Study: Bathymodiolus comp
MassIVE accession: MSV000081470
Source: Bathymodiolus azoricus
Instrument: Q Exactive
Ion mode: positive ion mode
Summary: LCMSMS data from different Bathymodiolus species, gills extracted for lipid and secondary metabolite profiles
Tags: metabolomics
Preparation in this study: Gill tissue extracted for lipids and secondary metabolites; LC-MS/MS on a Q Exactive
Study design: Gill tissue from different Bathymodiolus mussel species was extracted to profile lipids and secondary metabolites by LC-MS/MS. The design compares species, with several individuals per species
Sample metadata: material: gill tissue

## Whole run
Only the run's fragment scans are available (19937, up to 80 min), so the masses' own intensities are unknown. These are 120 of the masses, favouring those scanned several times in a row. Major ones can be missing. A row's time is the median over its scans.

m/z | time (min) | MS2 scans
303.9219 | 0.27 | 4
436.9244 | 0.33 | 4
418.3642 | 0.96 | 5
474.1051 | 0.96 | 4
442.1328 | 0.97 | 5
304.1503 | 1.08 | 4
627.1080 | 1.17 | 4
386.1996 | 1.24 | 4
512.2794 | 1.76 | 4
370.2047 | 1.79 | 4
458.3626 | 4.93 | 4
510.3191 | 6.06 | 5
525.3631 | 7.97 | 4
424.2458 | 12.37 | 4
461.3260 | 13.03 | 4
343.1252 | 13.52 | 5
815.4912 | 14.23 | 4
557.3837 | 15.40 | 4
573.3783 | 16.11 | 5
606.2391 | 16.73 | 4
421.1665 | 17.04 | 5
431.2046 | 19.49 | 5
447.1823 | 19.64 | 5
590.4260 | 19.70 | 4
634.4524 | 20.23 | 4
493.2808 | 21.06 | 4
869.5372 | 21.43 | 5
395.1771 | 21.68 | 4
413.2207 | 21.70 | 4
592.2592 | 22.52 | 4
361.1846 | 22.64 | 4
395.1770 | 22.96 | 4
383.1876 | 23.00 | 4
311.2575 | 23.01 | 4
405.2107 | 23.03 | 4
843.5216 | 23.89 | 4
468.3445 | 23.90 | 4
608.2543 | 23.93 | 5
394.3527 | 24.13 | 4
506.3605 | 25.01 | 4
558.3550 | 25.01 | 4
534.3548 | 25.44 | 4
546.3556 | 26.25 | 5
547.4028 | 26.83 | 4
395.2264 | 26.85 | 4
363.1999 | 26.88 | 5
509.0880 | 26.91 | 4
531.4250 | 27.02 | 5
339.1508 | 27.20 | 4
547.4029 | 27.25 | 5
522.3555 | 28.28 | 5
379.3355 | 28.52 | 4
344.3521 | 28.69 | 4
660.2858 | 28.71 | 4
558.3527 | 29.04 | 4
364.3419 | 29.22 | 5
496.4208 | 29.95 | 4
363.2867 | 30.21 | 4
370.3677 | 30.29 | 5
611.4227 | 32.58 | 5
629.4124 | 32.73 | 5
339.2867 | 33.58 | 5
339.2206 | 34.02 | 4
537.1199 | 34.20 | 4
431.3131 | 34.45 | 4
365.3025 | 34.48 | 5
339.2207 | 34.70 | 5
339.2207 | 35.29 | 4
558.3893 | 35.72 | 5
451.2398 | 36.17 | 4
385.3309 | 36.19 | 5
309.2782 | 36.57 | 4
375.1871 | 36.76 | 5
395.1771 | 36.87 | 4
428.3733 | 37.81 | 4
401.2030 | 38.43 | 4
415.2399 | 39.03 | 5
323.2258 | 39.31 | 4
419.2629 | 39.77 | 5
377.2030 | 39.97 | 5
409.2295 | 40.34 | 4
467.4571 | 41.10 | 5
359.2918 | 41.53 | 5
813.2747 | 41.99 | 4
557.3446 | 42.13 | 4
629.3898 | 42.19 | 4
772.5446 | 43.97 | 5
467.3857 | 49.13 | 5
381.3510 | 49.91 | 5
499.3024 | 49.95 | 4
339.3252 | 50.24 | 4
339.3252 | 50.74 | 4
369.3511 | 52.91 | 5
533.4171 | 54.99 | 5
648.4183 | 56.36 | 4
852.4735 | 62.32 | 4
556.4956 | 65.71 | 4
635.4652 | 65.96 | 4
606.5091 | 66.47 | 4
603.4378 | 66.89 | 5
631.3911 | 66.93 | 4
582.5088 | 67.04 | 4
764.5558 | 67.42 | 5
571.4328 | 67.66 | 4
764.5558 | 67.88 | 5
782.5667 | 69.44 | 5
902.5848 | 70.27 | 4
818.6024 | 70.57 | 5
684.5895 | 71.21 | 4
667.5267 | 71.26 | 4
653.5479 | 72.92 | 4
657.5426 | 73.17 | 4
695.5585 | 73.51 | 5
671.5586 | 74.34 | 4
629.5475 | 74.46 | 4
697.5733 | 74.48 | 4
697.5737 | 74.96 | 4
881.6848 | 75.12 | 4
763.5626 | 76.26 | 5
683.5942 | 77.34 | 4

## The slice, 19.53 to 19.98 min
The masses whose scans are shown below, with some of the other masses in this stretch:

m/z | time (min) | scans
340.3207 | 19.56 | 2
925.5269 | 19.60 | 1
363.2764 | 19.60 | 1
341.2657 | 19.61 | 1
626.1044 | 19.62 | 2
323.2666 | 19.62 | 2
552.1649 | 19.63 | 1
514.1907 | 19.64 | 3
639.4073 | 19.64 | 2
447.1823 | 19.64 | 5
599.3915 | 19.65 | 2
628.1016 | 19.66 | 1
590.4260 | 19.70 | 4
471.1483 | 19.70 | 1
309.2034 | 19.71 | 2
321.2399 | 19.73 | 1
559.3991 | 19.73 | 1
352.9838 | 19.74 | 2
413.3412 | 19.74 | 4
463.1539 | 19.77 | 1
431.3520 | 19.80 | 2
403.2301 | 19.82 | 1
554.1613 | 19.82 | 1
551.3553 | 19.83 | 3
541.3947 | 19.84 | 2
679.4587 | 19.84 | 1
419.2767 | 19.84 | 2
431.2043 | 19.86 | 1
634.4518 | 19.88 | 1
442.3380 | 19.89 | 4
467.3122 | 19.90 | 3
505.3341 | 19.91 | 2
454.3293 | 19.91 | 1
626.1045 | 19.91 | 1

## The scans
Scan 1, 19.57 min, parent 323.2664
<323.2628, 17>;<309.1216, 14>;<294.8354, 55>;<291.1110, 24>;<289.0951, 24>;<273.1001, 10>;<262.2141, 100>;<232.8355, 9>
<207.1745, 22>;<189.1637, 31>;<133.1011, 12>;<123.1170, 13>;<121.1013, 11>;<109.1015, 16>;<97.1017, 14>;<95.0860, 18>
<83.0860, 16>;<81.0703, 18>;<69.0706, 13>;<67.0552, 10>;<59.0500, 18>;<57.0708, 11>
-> Small ions: 109.1015 C8H13+, 97.1017 C7H13+, 95.0860 C7H11+, 83.0860 C6H11+, 81.0703 C6H9+. No formula scored well. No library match.

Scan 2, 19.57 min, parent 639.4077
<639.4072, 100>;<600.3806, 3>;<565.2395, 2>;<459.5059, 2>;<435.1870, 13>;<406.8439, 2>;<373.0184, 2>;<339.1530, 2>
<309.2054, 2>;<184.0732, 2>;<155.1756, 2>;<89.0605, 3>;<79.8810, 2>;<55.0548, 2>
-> Best ion formula, uncertain: C33H60NaO10+. This ion alone may not settle the call.

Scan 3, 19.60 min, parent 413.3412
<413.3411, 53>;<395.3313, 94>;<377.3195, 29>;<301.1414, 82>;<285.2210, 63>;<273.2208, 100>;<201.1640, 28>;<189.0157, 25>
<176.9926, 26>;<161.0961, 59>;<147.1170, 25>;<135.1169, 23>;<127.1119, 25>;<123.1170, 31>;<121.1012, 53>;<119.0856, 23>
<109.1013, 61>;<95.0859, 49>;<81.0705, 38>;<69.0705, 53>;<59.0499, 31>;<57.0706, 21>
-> Losses from the precursor: H2O to 395.3313. Assigned ions: 395.3313 C28H43O+, 285.2210 C20H29O+. C28H45O2+; most likely C28H44O2 as [M+H]+. No structure assigned.
Chance of each structure for C28H44O2 [M+H]+:
  1alpha-hydroxyvitamin D2, C=C1C(=CC=C2CCCC3(C)C2CCC3C(C)C=CC(C)C(C)C)CC(O)CC1O 9%
  25-hydroxyvitamin D2, C=C1CCC(O)CC1=CC=C1CCCC2(C)C1CCC2C(C)C=CC(C)C(C)(C)O 8%
  CC1C(O)CCC2(C)C1CCC1(C)C3CCC4(C)CCC(C)(C)CC4C3=CC(=O)C12 5%
  C=C1CC(=C)C(O)CC1=CC=C1CCCC2(C)C1CCC2C(C)CCCC(C)(C)O 4%
  something else 74%

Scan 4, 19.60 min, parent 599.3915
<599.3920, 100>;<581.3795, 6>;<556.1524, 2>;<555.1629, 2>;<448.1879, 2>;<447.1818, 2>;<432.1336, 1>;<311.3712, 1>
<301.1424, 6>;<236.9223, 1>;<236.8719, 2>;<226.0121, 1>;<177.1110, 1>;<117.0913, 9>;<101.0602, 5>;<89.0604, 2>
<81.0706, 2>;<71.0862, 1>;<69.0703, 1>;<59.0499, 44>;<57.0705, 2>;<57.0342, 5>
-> Ranked ion formulas (unconfirmed): C34H56NaO7+ 0.75; C31H55N2O9+ 0.08. If right, neutral C34H56O7, [M+Na]+. Assuming C34H56NaO7+: assigned ions: 301.1424 C16H22NaO4+, 117.0913 C6H13O2+, 101.0602 C5H9O2+, 59.0499 C3H7O+, 57.0705 C4H9+, 57.0342 C3H5O+. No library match.

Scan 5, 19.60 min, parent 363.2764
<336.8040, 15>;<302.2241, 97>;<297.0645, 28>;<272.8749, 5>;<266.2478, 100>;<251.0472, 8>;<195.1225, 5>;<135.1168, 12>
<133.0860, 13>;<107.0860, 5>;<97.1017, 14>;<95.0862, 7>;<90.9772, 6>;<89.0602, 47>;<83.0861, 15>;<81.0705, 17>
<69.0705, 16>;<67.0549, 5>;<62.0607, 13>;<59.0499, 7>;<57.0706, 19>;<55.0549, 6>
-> Small ions: 89.0602 C4H9O2+, 83.0861 C6H11+, 81.0705 C6H9+, 69.0705 C5H9+, 57.0706 C4H9+. Commonly read as 89.0602 (polyethylene glycol unit), though other structures fit. No formula scored well. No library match.

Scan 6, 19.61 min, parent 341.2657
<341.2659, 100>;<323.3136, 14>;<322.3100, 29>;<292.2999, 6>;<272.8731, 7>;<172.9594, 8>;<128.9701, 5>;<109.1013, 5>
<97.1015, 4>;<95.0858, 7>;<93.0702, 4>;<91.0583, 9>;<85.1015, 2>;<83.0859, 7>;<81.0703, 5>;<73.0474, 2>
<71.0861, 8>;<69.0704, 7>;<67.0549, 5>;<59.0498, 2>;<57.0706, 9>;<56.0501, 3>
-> Small ions: 95.0858 C7H11+, 83.0859 C6H11+, 71.0861 C5H11+, 69.0704 C5H9+, 57.0706 C4H9+. No formula scored well. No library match.

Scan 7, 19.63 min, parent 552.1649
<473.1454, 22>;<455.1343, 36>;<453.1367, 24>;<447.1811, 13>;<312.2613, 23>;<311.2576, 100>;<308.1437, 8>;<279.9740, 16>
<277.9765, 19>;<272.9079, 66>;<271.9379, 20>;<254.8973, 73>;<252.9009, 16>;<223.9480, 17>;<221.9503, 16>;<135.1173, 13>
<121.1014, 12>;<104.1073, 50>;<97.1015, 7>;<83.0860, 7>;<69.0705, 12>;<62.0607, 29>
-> Small ions: 135.1173 C10H15+, 121.1014 C9H13+, 104.1073 C5H14NO+, 69.0705 C5H9+, 62.0607 C2H8NO+. Commonly read as 104.1073 (choline), though other structures fit. No formula scored well. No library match.

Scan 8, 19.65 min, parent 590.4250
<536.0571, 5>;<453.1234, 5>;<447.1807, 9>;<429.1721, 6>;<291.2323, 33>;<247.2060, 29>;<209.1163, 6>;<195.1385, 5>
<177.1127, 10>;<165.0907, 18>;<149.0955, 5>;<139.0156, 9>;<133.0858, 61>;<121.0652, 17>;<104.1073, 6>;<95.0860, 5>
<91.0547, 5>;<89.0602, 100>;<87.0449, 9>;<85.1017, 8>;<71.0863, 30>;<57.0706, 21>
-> Peaks explained: 291.2323 C19H31O2+, 247.2060 C17H27O+, 71.0863 C5H11+. Tentatively CCCCCCCCCc1ccc(OCCOCCOCCOCCOCCOCCOCCOCCO)cc1 or a related isomer (C31H56O9, [M+NH4]+). Class: Phenol ethers.
Chance of each structure for C31H56O9 [M+NH4]+:
  CCCCCCCCCc1ccc(OCCOCCOCCOCCOCCOCCOCCOCCO)cc1 42%
  CCCCCCC(C)(C)c1ccc(OCCOCCOCCOCCOCCOCCOCCOCCO)cc1 7%
  CCC(C)CCC(CC)c1ccc(OCCOCCOCCOCCOCCOCCOCCOCCO)cc1 3%
  something else 48%

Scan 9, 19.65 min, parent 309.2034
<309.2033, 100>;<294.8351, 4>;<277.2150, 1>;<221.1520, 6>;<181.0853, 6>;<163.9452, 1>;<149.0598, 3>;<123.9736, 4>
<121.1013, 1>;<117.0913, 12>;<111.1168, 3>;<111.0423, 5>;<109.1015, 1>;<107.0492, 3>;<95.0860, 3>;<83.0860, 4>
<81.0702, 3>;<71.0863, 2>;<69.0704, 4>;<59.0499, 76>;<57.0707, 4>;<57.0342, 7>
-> Fragments: 221.1520 C12H22NaO2+, 117.0913 C6H13O2+, 111.0423 C4H8NaO2+, 59.0499 C3H7O+, 57.0707 C4H9+, 57.0342 C3H5O+. C16H30NaO4+; most likely C16H30O4 as [M+Na]+. No structure assigned.
Chance of each structure for C16H30O4 [M+Na]+:
  3-butanoyloxydodecanoic acid, CCCCCCCCCC(CC(=O)O)OC(=O)CCC 15%
  CCCCCCCCCCC(OC(=O)CCC)C(=O)O (in silico) 3%
  something else 82%

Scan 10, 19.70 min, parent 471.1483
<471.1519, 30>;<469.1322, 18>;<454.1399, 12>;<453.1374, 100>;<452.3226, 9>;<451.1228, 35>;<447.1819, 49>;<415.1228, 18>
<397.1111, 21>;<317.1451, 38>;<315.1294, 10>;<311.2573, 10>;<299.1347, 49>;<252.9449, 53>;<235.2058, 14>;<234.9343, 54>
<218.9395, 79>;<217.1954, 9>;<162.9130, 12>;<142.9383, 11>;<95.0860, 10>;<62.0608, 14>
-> Small ions: 95.0860 C7H11+, 62.0608 C2H8NO+. No formula scored well. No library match.

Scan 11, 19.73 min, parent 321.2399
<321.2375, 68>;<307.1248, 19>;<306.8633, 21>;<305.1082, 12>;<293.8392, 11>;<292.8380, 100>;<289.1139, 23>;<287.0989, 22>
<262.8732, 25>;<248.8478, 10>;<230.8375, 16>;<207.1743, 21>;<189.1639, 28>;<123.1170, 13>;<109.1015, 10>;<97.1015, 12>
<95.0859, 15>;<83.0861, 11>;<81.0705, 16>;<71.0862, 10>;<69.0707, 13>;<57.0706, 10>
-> Small ions: 123.1170 C9H15+, 97.1015 C7H13+, 95.0859 C7H11+, 81.0705 C6H9+, 69.0707 C5H9+. No formula scored well. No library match.

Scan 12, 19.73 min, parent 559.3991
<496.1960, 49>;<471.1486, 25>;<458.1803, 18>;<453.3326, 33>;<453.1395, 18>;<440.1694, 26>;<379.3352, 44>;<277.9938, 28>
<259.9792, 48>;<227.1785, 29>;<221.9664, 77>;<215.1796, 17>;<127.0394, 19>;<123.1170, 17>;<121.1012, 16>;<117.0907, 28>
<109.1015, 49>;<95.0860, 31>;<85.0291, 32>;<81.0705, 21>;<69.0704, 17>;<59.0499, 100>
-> Peaks explained: 109.1015 C8H13+, 85.0291 C4H5O2+, 59.0499 C3H7O+. Best ion formula, uncertain: C34H55O6+.

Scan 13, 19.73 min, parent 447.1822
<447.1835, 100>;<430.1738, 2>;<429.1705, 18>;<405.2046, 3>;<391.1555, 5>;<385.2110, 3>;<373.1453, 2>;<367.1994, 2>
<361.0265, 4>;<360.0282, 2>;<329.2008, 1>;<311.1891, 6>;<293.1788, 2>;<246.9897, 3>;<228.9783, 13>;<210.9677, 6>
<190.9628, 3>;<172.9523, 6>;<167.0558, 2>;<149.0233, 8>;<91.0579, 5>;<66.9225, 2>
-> No formula scored well. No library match.

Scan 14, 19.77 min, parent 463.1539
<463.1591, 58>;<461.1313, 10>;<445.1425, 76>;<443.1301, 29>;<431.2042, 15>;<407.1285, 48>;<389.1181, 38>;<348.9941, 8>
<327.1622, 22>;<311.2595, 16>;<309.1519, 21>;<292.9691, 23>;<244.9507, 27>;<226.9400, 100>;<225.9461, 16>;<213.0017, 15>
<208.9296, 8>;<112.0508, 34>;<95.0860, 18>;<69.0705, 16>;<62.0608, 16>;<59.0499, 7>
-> Small ions: 112.0508 C4H6N3O+, 95.0860 C7H11+, 69.0705 C5H9+, 62.0608 C2H8NO+, 59.0499 C3H7O+. No formula scored well. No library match.

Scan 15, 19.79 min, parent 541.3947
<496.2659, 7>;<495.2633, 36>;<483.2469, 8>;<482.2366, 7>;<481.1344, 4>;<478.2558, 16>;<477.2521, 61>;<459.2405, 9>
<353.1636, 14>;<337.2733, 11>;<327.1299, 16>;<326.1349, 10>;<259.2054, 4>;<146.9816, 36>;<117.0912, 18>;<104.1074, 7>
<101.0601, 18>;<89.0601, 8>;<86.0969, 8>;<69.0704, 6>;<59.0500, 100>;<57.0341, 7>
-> Composition C27H57O10+; not identified further. This scan alone may not settle the call. Much of the strong signal is not assigned to this ion.

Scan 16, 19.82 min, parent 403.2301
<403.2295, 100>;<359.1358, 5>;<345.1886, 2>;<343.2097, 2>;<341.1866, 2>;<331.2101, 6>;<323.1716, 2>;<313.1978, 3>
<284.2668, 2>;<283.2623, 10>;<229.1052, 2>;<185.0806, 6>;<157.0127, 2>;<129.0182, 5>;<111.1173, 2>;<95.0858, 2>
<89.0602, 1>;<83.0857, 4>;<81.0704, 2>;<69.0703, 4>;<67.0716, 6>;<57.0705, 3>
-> Losses from the precursor: C2H4O2 to 343.2097. Small ions: 95.0858 C7H11+, 83.0857 C6H11+, 81.0704 C6H9+, 69.0703 C5H9+, 57.0705 C4H9+. No formula scored well. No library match.

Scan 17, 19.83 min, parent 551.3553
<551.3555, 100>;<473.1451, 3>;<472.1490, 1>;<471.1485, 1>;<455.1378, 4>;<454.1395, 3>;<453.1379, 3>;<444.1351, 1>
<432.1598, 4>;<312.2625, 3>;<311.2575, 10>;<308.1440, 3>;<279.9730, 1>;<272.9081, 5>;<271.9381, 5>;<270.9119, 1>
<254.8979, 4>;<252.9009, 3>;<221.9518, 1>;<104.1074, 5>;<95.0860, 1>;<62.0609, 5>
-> Best ion formula, uncertain: C29H52NaO8+. This ion alone may not settle the call.

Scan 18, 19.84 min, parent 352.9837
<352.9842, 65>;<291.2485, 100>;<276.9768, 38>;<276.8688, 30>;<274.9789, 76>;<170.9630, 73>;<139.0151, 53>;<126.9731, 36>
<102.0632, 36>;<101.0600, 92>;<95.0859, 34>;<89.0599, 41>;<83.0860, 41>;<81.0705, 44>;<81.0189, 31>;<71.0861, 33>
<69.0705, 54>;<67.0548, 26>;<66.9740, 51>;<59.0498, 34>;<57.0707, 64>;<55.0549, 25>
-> Small ions: 101.0600 C5H9O2+, 89.0599 C4H9O2+, 81.0705 C6H9+, 69.0705 C5H9+, 57.0707 C4H9+. Commonly read as 89.0599 (polyethylene glycol unit), though other structures fit. No formula scored well. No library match.

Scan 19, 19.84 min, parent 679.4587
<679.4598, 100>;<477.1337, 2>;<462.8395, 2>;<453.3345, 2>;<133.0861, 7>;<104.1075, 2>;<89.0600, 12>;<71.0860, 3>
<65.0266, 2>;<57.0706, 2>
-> [M+Na]+ of C33H68O12, probably PPG (11), CC(O)COC(C)COC(C)COC(C)COC(C)COC(C)COC(C)COC(C)COC(C)COC(C)COC(C)CO. This ion alone may not settle the call.

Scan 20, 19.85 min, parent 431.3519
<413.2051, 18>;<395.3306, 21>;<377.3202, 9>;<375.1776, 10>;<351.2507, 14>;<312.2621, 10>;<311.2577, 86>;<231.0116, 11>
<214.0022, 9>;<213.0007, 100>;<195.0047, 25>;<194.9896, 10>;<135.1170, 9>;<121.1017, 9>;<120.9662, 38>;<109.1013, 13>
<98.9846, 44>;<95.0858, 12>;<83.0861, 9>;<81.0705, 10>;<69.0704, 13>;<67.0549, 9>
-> Best ion formula, uncertain: C28H47O3+. This ion alone may not settle the call.

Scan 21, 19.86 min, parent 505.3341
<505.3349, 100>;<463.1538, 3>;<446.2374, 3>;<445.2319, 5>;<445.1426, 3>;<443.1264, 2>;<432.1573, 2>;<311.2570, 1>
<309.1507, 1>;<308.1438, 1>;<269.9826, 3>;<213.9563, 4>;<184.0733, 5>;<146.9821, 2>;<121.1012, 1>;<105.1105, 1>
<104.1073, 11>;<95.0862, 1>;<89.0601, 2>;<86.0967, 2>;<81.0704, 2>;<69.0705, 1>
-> Small ions: 104.1073 C5H14NO+, 89.0601 C4H9O2+, 86.0967 C5H12N+, 81.0704 C6H9+, 69.0705 C5H9+. Commonly read as 104.1073 (choline), though other structures fit. No formula scored well. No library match.

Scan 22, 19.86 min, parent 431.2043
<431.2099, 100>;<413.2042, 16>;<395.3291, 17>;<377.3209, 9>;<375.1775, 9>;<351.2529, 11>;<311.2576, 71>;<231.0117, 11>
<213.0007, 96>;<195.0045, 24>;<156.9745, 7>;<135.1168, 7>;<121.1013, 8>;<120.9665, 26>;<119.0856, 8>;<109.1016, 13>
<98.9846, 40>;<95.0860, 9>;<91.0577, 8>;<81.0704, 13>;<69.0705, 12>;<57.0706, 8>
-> Small ions: 119.0856 C9H11+, 109.1016 C8H13+, 95.0860 C7H11+, 81.0704 C6H9+, 69.0705 C5H9+. No formula scored well. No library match.

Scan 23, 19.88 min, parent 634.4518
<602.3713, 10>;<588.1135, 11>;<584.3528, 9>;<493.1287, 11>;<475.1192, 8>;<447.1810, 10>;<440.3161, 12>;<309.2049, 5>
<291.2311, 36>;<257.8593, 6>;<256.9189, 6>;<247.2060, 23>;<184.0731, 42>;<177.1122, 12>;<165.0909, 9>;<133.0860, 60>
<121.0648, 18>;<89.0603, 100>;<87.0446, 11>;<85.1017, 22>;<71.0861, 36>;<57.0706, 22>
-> Small ions: 133.0860 C6H13O3+, 89.0603 C4H9O2+, 85.1017 C6H13+, 71.0861 C5H11+, 57.0706 C4H9+. Commonly read as 133.0860 (polyethylene glycol unit), 89.0603 (polyethylene glycol unit), though other structures fit. No formula scored well. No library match.

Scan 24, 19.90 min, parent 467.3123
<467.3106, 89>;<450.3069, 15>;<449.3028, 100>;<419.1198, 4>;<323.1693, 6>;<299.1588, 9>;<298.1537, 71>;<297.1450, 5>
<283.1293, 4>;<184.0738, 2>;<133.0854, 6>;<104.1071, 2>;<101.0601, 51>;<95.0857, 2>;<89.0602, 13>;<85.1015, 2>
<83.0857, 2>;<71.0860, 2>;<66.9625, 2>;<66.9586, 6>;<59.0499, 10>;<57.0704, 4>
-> Losses from the precursor: H2O to 449.3028. Ranked ion formulas (unconfirmed): C25H43N2O6+ 0.51; C28H44NaO4+ 0.18. If right, neutral C25H42N2O6, [M+H]+. Assuming C25H43N2O6+: fragments: 449.3028 C25H41N2O5+, 101.0601 C5H9O2+, 59.0499 C3H7O+. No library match.

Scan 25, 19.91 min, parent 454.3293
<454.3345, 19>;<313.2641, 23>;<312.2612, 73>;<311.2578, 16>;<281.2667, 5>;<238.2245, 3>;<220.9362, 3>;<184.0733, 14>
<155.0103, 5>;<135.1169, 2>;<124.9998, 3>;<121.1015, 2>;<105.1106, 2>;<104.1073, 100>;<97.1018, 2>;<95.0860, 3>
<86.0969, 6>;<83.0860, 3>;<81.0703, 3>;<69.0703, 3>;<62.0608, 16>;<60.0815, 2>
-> A weak lead: LPC O-14:0, C22H48NO6P, [M+H]+. This scan alone may not settle the call.

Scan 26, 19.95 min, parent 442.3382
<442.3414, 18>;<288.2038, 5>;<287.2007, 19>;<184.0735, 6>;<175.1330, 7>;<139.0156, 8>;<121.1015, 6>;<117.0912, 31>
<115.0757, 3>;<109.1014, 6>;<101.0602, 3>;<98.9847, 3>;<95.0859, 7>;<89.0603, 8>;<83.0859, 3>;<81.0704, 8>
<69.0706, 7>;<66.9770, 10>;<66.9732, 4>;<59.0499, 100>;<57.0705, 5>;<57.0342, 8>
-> Fragments: 117.0912 C6H13O2+, 81.0704 C6H9+, 59.0499 C3H7O+, 57.0342 C3H5O+. Likely PPG (7), CC(O)COC(C)COC(C)COC(C)COC(C)COC(C)COC(C)CO or a close isomer (C21H44O8, [M+NH4]+). Class: Organooxygen compounds.
Chance of each structure for C21H44O8 [M+NH4]+:
  PPG (7), CC(O)COC(C)COC(C)COC(C)COC(C)COC(C)COC(C)CO 32%
  CC(O)COCC(C)OCC(C)OCC(C)OCC(C)OCC(C)OCC(C)O 6%
  something else 62%

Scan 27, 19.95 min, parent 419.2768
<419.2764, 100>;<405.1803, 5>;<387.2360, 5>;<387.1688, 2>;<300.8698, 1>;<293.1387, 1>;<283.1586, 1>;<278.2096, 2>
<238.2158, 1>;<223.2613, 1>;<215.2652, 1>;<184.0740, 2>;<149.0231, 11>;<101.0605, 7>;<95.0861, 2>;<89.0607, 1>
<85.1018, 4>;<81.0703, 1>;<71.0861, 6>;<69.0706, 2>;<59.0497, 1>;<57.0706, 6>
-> Small ions: 101.0605 C5H9O2+, 95.0861 C7H11+, 85.1018 C6H13+, 71.0861 C5H11+, 57.0706 C4H9+. No formula scored well. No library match.

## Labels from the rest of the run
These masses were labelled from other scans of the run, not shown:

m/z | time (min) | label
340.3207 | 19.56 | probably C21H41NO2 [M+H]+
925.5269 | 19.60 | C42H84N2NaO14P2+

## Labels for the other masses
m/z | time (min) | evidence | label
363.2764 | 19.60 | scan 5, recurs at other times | unknown (perhaps background, or a peak's tail)
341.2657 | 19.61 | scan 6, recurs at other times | unknown (perhaps background, or a peak's tail)
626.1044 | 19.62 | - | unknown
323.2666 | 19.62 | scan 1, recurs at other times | unknown (perhaps background, or a peak's tail)
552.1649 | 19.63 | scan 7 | unknown
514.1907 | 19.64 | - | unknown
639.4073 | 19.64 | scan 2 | tentatively C33H60NaO10+
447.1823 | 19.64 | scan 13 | unknown
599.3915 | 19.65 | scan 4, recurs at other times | unknown (perhaps background, or a peak's tail)
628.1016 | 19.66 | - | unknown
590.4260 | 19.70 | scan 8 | tentatively CCCCCCCCCc1ccc(OCCOCCOCCOCCOCCOCCOCCOCCO)cc1 or an isomer, C31H56O9 [M+NH4]+, usually a lab contaminant
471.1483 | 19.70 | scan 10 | unknown
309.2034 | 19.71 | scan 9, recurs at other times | probably C16H30O4 [M+Na]+ (perhaps background, or a peak's tail)
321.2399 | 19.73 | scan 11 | unknown
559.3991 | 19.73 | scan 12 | tentatively C34H55O6+
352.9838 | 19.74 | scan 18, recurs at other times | unknown (perhaps background, or a peak's tail)
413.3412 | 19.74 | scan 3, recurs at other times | probably C28H44O2 [M+H]+ (perhaps background, or a peak's tail)
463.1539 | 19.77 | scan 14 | unknown
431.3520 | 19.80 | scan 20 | tentatively C28H47O3+
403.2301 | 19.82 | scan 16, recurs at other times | unknown (perhaps background, or a peak's tail)
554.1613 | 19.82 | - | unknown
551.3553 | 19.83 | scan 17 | tentatively C29H52NaO8+
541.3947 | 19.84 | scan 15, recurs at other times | probably C27H57O10+ (the spectrum may be mixed) (perhaps background, or a peak's tail)
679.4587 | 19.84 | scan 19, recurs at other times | likely PPG (11), C33H68O12 [M+Na]+, usually a lab contaminant (perhaps background, or a peak's tail)
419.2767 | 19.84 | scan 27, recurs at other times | unknown (perhaps background, or a peak's tail)
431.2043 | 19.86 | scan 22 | unknown
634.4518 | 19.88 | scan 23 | unknown
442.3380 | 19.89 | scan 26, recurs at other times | likely PPG (7) or an isomer, C21H44O8 [M+NH4]+, usually a lab contaminant (perhaps background, or a peak's tail)
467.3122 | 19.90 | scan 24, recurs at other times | unknown (perhaps background, or a peak's tail)
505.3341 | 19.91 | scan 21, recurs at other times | unknown (perhaps background, or a peak's tail)
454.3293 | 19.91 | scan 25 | tentatively LPC O-14:0, C22H48NO6P [M+H]+
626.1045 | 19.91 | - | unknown